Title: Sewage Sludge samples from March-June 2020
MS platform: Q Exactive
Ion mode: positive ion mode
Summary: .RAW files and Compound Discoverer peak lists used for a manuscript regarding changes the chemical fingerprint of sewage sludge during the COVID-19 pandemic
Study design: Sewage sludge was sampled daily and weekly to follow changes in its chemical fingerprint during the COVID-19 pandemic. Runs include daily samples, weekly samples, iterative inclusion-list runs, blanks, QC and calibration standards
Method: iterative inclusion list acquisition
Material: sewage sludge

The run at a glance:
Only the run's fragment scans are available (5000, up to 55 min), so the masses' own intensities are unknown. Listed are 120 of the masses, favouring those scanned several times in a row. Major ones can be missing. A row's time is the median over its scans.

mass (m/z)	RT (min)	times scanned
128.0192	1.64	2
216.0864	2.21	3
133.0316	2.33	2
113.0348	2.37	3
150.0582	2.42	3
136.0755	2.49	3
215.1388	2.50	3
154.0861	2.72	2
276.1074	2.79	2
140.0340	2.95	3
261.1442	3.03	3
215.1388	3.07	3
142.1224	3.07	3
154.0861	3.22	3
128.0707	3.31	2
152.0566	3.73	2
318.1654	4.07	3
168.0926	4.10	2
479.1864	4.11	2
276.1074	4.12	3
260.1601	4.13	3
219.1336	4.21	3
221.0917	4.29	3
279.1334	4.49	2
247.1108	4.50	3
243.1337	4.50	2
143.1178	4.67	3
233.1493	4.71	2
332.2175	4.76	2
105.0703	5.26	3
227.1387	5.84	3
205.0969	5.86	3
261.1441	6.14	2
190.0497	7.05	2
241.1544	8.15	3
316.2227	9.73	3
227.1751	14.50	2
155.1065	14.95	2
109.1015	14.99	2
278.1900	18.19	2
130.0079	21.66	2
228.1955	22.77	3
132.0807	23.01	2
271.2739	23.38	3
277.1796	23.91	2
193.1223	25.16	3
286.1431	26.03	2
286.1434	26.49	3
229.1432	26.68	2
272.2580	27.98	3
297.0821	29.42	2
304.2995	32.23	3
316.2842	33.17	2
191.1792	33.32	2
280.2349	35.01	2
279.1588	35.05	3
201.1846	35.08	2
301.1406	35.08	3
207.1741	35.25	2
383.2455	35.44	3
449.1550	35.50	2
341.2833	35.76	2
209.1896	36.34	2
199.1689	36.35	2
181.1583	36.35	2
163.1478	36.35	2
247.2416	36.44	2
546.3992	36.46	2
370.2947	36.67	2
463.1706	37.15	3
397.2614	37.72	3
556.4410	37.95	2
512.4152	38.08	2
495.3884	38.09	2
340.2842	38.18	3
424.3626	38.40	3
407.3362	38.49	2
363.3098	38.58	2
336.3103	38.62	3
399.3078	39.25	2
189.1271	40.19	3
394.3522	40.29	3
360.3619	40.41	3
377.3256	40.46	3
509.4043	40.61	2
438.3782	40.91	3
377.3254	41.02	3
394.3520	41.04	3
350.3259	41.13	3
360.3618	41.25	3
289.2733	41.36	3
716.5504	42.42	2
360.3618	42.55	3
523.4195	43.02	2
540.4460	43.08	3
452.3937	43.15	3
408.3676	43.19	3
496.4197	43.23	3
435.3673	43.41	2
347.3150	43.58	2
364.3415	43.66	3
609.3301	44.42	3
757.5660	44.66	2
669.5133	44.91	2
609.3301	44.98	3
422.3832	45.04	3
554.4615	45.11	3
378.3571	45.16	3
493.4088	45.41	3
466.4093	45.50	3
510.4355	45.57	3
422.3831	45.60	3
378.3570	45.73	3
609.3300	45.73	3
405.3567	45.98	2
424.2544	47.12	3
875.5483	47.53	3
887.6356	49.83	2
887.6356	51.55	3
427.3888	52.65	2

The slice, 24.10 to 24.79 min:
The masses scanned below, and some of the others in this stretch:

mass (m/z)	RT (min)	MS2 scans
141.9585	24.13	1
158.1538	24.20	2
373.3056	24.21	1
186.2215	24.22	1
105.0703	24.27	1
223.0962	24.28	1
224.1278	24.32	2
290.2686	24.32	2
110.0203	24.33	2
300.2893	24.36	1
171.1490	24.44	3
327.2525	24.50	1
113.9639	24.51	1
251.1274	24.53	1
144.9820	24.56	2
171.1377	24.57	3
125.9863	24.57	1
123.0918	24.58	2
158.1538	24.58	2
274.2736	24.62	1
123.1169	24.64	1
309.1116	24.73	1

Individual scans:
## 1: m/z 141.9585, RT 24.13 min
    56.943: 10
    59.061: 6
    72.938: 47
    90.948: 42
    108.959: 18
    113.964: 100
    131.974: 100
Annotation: Likely inorganic or metal-containing ion.

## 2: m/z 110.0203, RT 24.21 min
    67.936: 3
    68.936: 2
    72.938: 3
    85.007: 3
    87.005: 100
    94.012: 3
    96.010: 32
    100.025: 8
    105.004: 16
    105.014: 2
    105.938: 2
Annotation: Likely inorganic or metal-containing ion.

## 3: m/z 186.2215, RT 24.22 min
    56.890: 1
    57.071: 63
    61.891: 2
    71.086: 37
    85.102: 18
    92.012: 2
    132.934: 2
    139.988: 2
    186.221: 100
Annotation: The ion is C12H28N+. Class: Organonitrogen compounds.

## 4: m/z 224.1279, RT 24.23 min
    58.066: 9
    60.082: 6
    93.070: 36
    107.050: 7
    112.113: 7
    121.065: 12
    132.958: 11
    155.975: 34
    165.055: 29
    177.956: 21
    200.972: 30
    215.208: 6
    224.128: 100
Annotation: Mass differences fit C3H9N to 165.055. Tentative composition C12H18NO3+.

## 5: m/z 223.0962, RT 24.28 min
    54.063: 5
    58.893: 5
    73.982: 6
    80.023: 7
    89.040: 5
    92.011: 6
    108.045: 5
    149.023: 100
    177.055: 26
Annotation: Mass differences fit C2H6O to 177.055. [M+H]+ of C12H14O4; probably Diethyl phthalate, CCOC(=O)c1ccccc1C(=O)OCC or a near isomer.
Ranked candidates for C12H14O4 [M+H]+: Diethyl phthalate, CCOC(=O)c1ccccc1C(=O)OCC (0.14); none of these (0.86)

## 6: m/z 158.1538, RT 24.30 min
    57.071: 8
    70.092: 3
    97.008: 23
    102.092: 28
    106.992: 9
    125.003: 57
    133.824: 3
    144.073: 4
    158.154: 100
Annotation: Mass differences fit C4H8 to 102.092. Ion C9H20NO+, likely [M+H]+ of C9H19NO; structure open.

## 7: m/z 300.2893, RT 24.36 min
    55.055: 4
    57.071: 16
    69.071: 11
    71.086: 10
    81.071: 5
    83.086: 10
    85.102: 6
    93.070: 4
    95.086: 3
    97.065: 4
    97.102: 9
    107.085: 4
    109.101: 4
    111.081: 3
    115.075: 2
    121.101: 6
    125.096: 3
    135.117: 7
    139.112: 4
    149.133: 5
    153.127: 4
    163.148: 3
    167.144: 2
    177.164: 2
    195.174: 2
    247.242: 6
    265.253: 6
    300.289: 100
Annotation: The ion is C18H38NO2+. Class: Fatty Acyls.

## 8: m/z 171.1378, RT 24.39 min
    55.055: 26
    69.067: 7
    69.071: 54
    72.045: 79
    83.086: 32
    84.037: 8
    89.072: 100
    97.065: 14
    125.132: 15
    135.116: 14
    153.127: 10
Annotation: Mass differences fit H2O to 153.127, 2 H2O to 135.116, CH2O2 to 125.132. Ion C10H19O2+, likely [M+H]+ of C10H18O2; structure open.

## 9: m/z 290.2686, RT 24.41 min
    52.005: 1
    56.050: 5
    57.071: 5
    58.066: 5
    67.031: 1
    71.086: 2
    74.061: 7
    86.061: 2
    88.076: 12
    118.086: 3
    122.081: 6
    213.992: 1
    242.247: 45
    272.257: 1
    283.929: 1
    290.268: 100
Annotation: Ion C16H36NO3+, likely [M+H]+ of C16H35NO3; structure open.

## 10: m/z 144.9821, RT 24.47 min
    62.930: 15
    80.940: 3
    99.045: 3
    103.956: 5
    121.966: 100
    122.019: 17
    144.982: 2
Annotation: Likely inorganic or metal-containing ion.

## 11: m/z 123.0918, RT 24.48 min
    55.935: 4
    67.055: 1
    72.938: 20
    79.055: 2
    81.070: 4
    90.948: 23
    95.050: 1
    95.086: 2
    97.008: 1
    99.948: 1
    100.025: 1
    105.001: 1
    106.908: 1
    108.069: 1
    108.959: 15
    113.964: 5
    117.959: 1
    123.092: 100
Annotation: Tentative composition C7H11N2+. The call may need more than this one scan.

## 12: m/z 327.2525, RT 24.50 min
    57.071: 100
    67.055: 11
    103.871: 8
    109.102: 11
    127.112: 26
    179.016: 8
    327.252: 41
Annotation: Tentative composition C19H35O4+.

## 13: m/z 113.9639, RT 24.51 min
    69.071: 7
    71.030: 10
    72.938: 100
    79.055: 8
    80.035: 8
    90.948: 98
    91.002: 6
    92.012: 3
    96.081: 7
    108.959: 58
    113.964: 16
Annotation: Probably not a sample metabolite as such: iron adduct ion, FeC2H4NO+.

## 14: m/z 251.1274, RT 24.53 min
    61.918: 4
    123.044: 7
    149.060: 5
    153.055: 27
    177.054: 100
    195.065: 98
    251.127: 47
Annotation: Ion C14H19O4+, likely [M+H]+ of C14H18O4; structure open.
Ranked candidates for C14H18O4 [M+H]+: COc1cc(O)c(C(C)=O)c2c1CCC(C)(C)O2 (0.07); Preremirol, COc1cc(O)c(CC=C(C)C)c(O)c1C(C)=O (0.03); none of these (0.90)

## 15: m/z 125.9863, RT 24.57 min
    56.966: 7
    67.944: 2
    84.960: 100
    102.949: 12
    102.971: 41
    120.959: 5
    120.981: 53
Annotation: Likely inorganic or metal-containing ion.

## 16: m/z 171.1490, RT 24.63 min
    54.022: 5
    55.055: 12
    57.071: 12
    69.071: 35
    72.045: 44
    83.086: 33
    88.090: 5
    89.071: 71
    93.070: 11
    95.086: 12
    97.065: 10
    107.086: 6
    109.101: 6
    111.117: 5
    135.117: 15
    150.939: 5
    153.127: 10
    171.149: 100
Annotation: Tentatively 3-Cyclohexyl-1,1-dimethylurea, CN(C)C(=O)NC1CCCCC1 (C9H18N2O, [M+H]+).
Ranked candidates for C9H18N2O [M+H]+: 3-Cyclohexyl-1,1-dimethylurea, CN(C)C(=O)NC1CCCCC1 (0.59); none of these (0.41)

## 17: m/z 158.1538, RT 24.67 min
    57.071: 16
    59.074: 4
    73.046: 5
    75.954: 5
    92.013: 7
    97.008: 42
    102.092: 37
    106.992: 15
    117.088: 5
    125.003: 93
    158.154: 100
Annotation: Mass differences fit C4H8 to 102.092. Ion C9H20NO+, likely [M+H]+ of C9H19NO; structure open.

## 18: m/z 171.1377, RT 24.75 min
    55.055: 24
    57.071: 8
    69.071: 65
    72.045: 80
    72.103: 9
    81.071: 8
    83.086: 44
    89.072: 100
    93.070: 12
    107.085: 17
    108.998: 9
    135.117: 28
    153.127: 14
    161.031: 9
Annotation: Mass differences fit H2O to 153.127, 2 H2O to 135.117. Ion C10H19O2+, likely [M+H]+ of C10H18O2; structure open.
Ranked candidates for C10H18O2 [M+H]+: 3-hexenyl butyrate, CCC=CCCOC(=O)CCC (0.24); delta-Decalactone, CCCCCC1CCCC(=O)O1 (0.10); Citronellic acid, CC(C)=CCCC(C)CC(=O)O (0.06); 3Z-Hexenyl isobutyrate, CCC=CCCOC(=O)C(C)C (0.04); none of these (0.56)

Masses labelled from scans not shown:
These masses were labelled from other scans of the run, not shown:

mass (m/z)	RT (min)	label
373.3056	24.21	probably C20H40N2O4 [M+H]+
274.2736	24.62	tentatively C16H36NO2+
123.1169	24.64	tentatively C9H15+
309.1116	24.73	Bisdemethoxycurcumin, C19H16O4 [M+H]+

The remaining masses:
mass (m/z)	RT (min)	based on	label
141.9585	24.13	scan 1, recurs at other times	probably an inorganic or metal-containing ion (perhaps background, or a peak's tail)
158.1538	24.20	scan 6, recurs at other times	probably C9H19NO [M+H]+ (perhaps background, or a peak's tail)
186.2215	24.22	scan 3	C12H28N+
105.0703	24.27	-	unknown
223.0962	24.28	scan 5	likely Diethyl phthalate or an isomer, C12H14O4 [M+H]+, usually a lab contaminant
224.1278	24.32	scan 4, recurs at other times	tentatively C12H18NO3+ (perhaps background, or a peak's tail)
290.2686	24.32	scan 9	probably C16H35NO3 [M+H]+
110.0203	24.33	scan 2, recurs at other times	probably an inorganic or metal-containing ion (perhaps background, or a peak's tail)
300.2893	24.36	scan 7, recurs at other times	C18H38NO2+ (perhaps background, or a peak's tail)
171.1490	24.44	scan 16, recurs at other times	tentatively 3-Cyclohexyl-1,1-dimethylurea, C9H18N2O [M+H]+ (perhaps background, or a peak's tail)
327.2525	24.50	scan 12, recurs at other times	tentatively C19H35O4+ (perhaps background, or a peak's tail)
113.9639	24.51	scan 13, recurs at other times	probably an iron adduct ion (perhaps background, or a peak's tail)
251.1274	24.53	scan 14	probably C14H18O4 [M+H]+
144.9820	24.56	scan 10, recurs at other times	probably an inorganic or metal-containing ion (perhaps background, or a peak's tail)
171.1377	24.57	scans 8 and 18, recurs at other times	probably C10H18O2 [M+H]+ (perhaps background, or a peak's tail)
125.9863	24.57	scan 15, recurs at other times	probably an inorganic or metal-containing ion (perhaps background, or a peak's tail)
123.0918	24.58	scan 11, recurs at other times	tentatively C7H11N2+ (perhaps background, or a peak's tail)
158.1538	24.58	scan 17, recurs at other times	probably C9H19NO [M+H]+ (perhaps background, or a peak's tail)